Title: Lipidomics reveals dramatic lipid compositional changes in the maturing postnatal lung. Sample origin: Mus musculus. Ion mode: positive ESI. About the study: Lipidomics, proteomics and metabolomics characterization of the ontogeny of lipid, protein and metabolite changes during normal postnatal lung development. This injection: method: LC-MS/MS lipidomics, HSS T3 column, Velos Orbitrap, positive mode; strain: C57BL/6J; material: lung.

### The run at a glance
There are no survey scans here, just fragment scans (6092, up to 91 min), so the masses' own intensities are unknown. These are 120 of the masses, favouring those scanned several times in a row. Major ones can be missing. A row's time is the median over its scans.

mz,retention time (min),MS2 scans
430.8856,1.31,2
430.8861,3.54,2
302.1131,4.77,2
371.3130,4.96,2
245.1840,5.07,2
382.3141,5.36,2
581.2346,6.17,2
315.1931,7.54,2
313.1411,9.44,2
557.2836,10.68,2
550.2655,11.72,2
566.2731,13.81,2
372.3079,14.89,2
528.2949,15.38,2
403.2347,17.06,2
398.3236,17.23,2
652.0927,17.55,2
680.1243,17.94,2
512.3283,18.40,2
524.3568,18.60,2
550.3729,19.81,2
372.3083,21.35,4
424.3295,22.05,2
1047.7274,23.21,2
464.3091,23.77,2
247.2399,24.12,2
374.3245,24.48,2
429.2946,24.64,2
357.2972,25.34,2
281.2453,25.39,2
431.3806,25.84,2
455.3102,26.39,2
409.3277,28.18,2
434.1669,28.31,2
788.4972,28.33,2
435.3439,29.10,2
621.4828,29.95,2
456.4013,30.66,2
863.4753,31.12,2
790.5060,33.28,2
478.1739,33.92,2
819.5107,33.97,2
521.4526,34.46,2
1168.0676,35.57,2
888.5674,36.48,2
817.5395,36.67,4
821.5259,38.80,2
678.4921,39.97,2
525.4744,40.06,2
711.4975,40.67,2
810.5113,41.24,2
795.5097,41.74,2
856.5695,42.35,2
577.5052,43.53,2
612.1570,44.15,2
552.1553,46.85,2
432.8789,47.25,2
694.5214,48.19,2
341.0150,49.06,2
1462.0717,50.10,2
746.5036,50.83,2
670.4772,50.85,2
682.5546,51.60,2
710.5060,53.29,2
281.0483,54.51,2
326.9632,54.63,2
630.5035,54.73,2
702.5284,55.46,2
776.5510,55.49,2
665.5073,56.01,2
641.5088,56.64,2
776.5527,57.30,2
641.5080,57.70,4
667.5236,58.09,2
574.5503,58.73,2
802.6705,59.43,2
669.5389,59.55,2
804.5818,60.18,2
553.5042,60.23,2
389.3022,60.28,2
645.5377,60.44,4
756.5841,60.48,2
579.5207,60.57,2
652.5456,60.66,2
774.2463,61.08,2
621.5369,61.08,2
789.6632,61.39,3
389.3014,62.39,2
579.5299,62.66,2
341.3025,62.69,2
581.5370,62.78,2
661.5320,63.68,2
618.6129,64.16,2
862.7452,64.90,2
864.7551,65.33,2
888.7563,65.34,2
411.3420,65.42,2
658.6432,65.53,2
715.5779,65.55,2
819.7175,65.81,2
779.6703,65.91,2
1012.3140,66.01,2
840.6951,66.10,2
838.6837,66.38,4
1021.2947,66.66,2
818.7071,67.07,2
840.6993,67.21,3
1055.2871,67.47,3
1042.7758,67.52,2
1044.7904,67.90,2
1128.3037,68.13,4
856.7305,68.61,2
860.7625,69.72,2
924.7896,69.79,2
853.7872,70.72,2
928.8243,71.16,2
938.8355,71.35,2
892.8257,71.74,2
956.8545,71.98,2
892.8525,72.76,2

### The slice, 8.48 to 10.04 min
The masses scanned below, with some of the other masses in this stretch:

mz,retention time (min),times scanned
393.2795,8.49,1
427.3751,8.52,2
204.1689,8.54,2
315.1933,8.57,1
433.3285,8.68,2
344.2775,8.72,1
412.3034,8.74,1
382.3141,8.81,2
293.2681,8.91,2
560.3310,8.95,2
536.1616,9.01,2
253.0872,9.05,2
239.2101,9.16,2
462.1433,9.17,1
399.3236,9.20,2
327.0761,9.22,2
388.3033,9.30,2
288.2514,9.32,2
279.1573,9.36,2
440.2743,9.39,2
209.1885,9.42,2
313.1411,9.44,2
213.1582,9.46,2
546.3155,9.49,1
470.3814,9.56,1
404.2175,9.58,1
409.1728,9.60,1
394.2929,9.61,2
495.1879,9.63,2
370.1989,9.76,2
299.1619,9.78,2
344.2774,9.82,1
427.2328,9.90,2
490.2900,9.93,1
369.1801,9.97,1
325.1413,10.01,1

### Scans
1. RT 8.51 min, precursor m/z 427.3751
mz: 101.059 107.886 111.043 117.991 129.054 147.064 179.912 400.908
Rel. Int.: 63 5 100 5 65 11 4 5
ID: C26H51O4+; most likely C26H50O4 as [M+H]+. No structure assigned. Confidence 0.99.
Chance of each structure for C26H50O4 [M+H]+:
  bis(8-methylnonyl) hexanedioate, CC(C)CCCCCCCOC(=O)CCCCC(=O)OCCCCCCCC(C)C: 21%
  didecyl hexanedioate, CCCCCCCCCCOC(=O)CCCCC(=O)OCCCCCCCCCC: 8%
  bis(5-methyl-2-propan-2-ylhexyl) hexanedioate, CC(C)CCC(COC(=O)CCCCC(=O)OCC(CCC(C)C)C(C)C)C(C)C: 3%
  other: 68%
Annotated peaks:
  147.064: C6H11O4+
  129.054: C6H9O3+
  111.043: C6H7O2+
  101.059: C5H9O2+

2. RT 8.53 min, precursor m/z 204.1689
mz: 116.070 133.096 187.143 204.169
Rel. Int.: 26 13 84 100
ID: The ion is C9H22N3O2+. Confidence 0.99.
Chance of each structure for C9H21N3O2 [M+H]+:
  methyl N-[3-(4-aminobutylamino)propyl]carbamate, COC(=O)NCCCNCCCCN: 10%
  NCCCNCCCCNC(=O)CO (in silico): 3%
  methyl N-[4-(3-aminopropylamino)butyl]carbamate, COC(=O)NCCCCNCCCN (in silico): 3%
  other: 84%
Annotated peaks:
  204.169: C9H22N3O2+ (precursor)
  187.143: C9H19N2O2+
  133.096: C5H13N2O2+
  116.070: C5H10NO2+

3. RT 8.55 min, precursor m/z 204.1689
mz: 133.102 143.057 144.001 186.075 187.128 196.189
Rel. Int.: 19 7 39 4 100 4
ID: The ion is C9H22N3O2+. This scan alone may not settle the call. Some main peaks are unassigned, so the spectrum may be mixed.

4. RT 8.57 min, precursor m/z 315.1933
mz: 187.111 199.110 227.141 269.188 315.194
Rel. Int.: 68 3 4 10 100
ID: C20H26O3, seen as [M+H]+. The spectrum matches 1,4a-dimethyl-9-oxo-7-propan-2-yl-3,4,10,10a-tetrahydro-2H-phenanthrene-1-carboxylic acid, CC(C)c1ccc2c(c1)C(=O)CC1C(C)(C(=O)O)CCCC21C (MSI level 2). No standard was run, so an isomer is possible.
Annotated peaks:
  315.194: C20H27O3+ (precursor)
  269.188: C19H25O+
  227.141: C16H19O+
  199.110: C14H15O+
  187.111: C13H15O+

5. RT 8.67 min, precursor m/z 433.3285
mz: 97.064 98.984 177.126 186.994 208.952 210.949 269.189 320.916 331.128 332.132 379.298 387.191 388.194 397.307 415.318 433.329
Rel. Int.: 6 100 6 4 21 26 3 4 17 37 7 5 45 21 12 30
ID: Tentative composition C27H45O4+. The call may need more than this one scan. Some main peaks are unassigned, so the spectrum may be mixed.

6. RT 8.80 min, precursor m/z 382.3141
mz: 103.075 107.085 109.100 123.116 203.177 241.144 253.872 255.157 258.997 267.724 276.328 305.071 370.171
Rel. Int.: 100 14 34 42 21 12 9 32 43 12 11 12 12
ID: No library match. No confident formula. Fragments with one fitting formula: 123.116 C9H15+, 109.100 C8H13+, 107.085 C8H11+, 103.075 C5H11O2+.

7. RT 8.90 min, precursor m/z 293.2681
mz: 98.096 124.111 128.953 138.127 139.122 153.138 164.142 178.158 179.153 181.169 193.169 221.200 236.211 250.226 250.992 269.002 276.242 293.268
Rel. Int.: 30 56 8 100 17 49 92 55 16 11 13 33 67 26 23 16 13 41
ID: C17H33N4+; most likely C17H32N4 as [M+H]+. No structure assigned. Confidence 0.95.
Annotated peaks:
  293.268: C17H33N4+ (precursor)
  276.242: C17H30N3+
  250.226: C15H28N3+
  236.211: C14H26N3+
  221.200: C14H25N2+
  193.169: C12H21N2+
  181.169: C11H21N2+
  179.153: C11H19N2+
  178.158: C12H20N+
  164.142: C11H18N+
  153.138: C9H17N2+
  139.122: C8H15N2+
  138.127: C9H16N+
  124.111: C8H14N+
  98.096: C6H12N+

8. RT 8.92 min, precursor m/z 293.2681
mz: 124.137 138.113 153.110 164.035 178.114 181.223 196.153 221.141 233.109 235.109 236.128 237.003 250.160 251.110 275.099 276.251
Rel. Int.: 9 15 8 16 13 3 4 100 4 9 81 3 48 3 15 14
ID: The ion is C17H33N4+. This scan alone may not settle the call. Some main peaks are unassigned, so the spectrum may be mixed.

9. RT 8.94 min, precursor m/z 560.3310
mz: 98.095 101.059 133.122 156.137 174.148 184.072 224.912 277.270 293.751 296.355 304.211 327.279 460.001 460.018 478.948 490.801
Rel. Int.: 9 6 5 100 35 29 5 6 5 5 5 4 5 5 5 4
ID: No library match. Candidate ion formulas, none certain: C28H51NO8P+, score 0.41; C35H46NO5+, score 0.10. Fragments with one fitting formula: 174.148 C9H20NO2+, 156.137 C9H18NO+, 133.122 C7H17O2+, 98.095 C6H12N+.

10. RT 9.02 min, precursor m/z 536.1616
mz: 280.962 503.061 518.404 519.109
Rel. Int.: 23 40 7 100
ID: Likely siloxane background ion. This scan alone may not settle the call. Confidence 0.93.

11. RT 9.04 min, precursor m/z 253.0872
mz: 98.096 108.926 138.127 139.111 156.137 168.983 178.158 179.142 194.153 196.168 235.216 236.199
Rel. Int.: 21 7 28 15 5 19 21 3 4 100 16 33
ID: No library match. No confident formula. Fragments with one fitting formula: 139.111 C9H15O+.

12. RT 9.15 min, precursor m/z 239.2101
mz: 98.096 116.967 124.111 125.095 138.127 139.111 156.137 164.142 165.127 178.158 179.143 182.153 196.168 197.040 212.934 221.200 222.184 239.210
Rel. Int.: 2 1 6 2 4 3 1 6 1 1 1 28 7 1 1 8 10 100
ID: The ion is C14H27N2O+. Confidence 0.95.
Annotated peaks:
  239.210: C14H27N2O+ (precursor)
  222.184: C14H24NO+
  221.200: C14H25N2+
  196.168: C12H22NO+
  182.153: C11H20NO+
  179.143: C12H19O+
  178.158: C12H20N+
  164.142: C11H18N+
  156.137: C9H18NO+
  139.111: C9H15O+
  138.127: C9H16N+
  125.095: C8H13O+
  124.111: C8H14N+
  98.096: C6H12N+

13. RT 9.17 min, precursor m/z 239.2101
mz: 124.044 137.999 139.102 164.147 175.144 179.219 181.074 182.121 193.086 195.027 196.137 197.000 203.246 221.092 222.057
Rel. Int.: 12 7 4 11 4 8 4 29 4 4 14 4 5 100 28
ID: The ion is C14H27N2O+. This scan alone may not settle the call. Some main peaks are unassigned, so the spectrum may be mixed.

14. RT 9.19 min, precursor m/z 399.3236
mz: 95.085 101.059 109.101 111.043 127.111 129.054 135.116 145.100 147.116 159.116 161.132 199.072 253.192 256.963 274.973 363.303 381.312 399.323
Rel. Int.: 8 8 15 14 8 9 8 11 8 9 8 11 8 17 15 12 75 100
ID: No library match. Candidate ion formulas, none certain: C27H43O2+, score 0.86. Under C27H43O2+: fragment formulas: 381.312 C27H41O+, 363.303 C27H39+, 161.132 C12H17+, 159.116 C12H15+, 147.116 C11H15+, 145.100 C11H13+, 135.116 C10H15+, 127.111 C8H15O+, 111.043 C6H7O2+, 109.101 C8H13+, 101.059 C5H9O2+, 95.085 C7H11+. Precursor loses 2 H2O to 363.303.

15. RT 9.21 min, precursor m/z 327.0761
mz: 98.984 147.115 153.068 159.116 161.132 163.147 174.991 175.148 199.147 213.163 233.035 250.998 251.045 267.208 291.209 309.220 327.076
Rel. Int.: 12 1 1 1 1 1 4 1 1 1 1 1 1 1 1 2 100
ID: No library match. No confident formula.

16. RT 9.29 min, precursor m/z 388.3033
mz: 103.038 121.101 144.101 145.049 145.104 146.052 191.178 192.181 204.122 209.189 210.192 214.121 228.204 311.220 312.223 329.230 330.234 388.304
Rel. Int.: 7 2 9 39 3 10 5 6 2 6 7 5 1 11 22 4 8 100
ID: Tentatively the lipid CAR 14:0;O (C21H41NO5, [M+H]+). Confidence 0.66.
Annotated peaks:
  388.304: C21H42NO5+ (precursor)
  329.230: C18H33O5+
  311.220: C18H31O4+
  209.189: C14H25O+
  191.178: C14H23+
  145.049: C6H9O4+
  144.101: C7H14NO2+
  121.101: C9H13+
  103.038: C4H7O3+

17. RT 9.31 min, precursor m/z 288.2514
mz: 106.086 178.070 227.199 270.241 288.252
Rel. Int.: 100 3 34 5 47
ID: Likely Lauryl diethanolamide, CCCCCCCCCCCC(=O)N(CCO)CCO or a close isomer (C16H33NO3, [M+H]+). Confidence 0.83.
Chance of each structure for C16H33NO3 [M+H]+:
  Lauryl diethanolamide, CCCCCCCCCCCC(=O)N(CCO)CCO: 43%
  other: 57%
Annotated peaks:
  288.252: C16H34NO3+ (precursor)
  270.241: C16H32NO2+
  227.199: C14H27O2+
  106.086: C4H12NO2+

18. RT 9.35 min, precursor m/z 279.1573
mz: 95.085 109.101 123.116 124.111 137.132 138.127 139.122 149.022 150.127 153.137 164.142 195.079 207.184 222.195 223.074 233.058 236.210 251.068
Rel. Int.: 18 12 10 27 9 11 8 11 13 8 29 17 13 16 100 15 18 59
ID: Tentative composition C16H23O4+. This scan alone may not settle the call. Some main peaks are unassigned, so the spectrum may be mixed.

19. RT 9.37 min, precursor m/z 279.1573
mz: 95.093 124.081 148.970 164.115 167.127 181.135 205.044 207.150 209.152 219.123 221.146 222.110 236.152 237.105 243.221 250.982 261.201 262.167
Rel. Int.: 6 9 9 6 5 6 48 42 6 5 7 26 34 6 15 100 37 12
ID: Tentative composition C16H23O4+. This scan alone may not settle the call. Some main peaks are unassigned, so the spectrum may be mixed.

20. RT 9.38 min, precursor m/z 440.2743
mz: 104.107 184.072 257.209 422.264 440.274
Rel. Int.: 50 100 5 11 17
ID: Fragments are those of a lysophosphatidylcholine. Mass fits LPC 12:0, C20H42NO7P, as [M+H]+.
Annotated peaks:
  440.274: C20H43NO7P+ (precursor)
  422.264: C20H41NO6P+
  257.209: C15H29O3+
  184.072: C5H15NO4P+
  104.107: C5H14NO+

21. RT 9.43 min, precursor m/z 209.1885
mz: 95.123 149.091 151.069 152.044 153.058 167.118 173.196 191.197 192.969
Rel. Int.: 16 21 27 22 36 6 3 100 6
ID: The ion is C14H25O+. This scan alone may not settle the call. Some main peaks are unassigned, so the spectrum may be mixed.

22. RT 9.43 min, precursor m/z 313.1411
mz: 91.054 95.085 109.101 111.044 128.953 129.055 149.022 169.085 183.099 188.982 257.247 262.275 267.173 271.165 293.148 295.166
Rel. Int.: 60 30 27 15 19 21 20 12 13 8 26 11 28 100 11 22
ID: Tentative composition C19H21O4+. The call may need more than this one scan.

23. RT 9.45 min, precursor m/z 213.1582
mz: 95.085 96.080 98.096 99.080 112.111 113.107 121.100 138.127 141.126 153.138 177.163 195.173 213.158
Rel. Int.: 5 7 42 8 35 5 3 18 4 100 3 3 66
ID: C11H21N2O2+; most likely C11H20N2O2 as [M+H]+. No structure assigned. Confidence 0.89.
Annotated peaks:
  213.158: C11H21N2O2+ (precursor)
  153.138: C9H17N2+
  138.127: C9H16N+
  113.107: C6H13N2+
  112.111: C7H14N+
  99.080: C6H11O+
  98.096: C6H12N+
  96.080: C6H10N+
  95.085: C7H11+

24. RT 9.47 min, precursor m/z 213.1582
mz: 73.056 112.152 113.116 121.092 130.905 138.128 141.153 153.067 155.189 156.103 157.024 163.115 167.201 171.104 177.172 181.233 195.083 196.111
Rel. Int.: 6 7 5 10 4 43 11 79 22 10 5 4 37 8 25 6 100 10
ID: Tentative composition C11H21N2O2+. Some main peaks are unassigned, so the spectrum may be mixed.

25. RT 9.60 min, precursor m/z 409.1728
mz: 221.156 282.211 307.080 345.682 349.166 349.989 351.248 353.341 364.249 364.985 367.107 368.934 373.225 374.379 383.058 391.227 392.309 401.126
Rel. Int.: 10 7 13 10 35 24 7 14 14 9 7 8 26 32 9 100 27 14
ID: Tentative composition C23H25N2O5+. Some main peaks are unassigned, so the spectrum may be mixed.

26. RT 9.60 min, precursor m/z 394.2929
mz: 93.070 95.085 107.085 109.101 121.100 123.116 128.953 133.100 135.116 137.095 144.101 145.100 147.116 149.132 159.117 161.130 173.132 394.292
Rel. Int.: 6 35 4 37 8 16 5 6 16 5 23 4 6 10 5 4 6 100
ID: The ion is C23H40NO4+. Confidence 0.99.
Annotated peaks:
  394.292: C23H40NO4+ (precursor)
  173.132: C13H17+
  159.117: C12H15+
  149.132: C11H17+
  147.116: C11H15+
  145.100: C11H13+
  144.101: C7H14NO2+
  137.095: C9H13O+
  135.116: C10H15+
  133.100: C10H13+
  123.116: C9H15+
  121.100: C9H13+
  109.101: C8H13+
  107.085: C8H11+
  95.085: C7H11+
  93.070: C7H9+

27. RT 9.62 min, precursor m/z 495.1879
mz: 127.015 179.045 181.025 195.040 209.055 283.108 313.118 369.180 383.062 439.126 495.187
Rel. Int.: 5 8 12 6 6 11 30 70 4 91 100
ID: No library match. Candidate ion formulas, none certain: C25H32N2NaO5S+, score 0.09. Precursor loses C4H8 to 439.126.

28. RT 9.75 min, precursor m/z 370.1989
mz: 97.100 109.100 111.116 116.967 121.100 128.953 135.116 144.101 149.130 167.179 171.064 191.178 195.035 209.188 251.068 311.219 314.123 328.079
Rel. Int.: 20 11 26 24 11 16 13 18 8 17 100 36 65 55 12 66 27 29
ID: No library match. No confident formula. Fragments with one fitting formula: 167.179 C12H23+, 144.101 C7H14NO2+, 135.116 C10H15+, 121.100 C9H13+, 111.116 C8H15+, 109.100 C8H13+, 97.100 C7H13+.

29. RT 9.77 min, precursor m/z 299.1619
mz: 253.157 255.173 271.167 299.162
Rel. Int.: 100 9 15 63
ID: The ion is C19H23O3+. Confidence 1.00.
Annotated peaks:
  299.162: C19H23O3+ (precursor)
  271.167: C18H23O2+
  255.173: C18H23O+
  253.157: C18H21O+

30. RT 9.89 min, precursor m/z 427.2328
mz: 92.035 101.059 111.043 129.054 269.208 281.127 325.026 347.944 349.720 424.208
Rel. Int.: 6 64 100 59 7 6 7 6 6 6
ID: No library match. No confident formula. Fragments with one fitting formula: 129.054 C6H9O3+, 111.043 C6H7O2+, 101.059 C5H9O2+.

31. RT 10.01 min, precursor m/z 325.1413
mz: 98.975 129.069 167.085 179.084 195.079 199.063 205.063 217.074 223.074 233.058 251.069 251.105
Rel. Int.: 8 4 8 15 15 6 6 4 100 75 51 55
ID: C20H21O4+; most likely C20H20O4 as [M+H]+. No structure assigned. Confidence 0.96.
Chance of each structure for C20H20O4 [M+H]+:
  diethyl (E)-2,3-diphenylbut-2-enedioate, CCOC(=O)C(=C(C(=O)OCC)c1ccccc1)c1ccccc1: 32%
  other: 68%
Annotated peaks:
  251.105: C17H15O2+
  251.069: C16H11O3+
  223.074: C15H11O2+
  205.063: C15H9O+
  195.079: C14H11O+
  179.084: C14H11+
  167.085: C13H11+

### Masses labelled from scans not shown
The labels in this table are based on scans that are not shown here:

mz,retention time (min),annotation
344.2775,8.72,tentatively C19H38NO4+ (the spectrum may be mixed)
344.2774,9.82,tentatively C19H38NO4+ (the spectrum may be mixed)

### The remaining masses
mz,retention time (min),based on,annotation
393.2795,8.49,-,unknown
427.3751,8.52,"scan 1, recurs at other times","probably C26H50O4 [M+H]+ (perhaps background, or a peak's tail)"
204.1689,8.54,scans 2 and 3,C9H22N3O2+
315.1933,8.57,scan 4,"putatively 1,4a-dimethyl-9-oxo-7-propan-2-yl-3,4,10,10a-tetrahydro-2H-phenanthrene-1-carboxylic acid, C20H26O3 [M+H]+"
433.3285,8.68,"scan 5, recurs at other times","tentatively C27H45O4+ (the spectrum may be mixed) (perhaps background, or a peak's tail)"
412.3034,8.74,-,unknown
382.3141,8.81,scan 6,unknown
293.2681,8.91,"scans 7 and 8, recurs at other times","probably C17H32N4 [M+H]+ (perhaps background, or a peak's tail)"
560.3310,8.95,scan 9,unknown
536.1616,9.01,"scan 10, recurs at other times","probably a siloxane background ion (perhaps background, or a peak's tail)"
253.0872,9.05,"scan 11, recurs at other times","unknown (perhaps background, or a peak's tail)"
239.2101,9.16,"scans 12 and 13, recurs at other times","C14H27N2O+ (perhaps background, or a peak's tail)"
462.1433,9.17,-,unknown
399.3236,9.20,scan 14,unknown
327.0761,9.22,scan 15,unknown
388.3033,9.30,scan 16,"tentatively CAR 14:0;O, C21H41NO5 [M+H]+"
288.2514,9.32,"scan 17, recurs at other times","likely Lauryl diethanolamide or an isomer, C16H33NO3 [M+H]+, usually a lab contaminant (perhaps background, or a peak's tail)"
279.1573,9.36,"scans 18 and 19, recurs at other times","tentatively C16H23O4+ (the spectrum may be mixed) (perhaps background, or a peak's tail)"
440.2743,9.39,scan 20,"LPC 12:0, C20H42NO7P [M+H]+"
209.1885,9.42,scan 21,probably C14H25O+ (the spectrum may be mixed)
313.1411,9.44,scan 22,tentatively C19H21O4+
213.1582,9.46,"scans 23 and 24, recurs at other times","probably C11H20N2O2 [M+H]+ (perhaps background, or a peak's tail)"
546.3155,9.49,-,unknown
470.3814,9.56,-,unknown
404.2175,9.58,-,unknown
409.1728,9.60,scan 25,tentatively C23H25N2O5+ (the spectrum may be mixed)
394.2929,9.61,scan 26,C23H40NO4+
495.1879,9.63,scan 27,unknown
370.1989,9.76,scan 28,unknown
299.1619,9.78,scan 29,C19H23O3+
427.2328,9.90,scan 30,unknown
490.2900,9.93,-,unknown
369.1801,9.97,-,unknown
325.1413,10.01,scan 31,probably C20H20O4 [M+H]+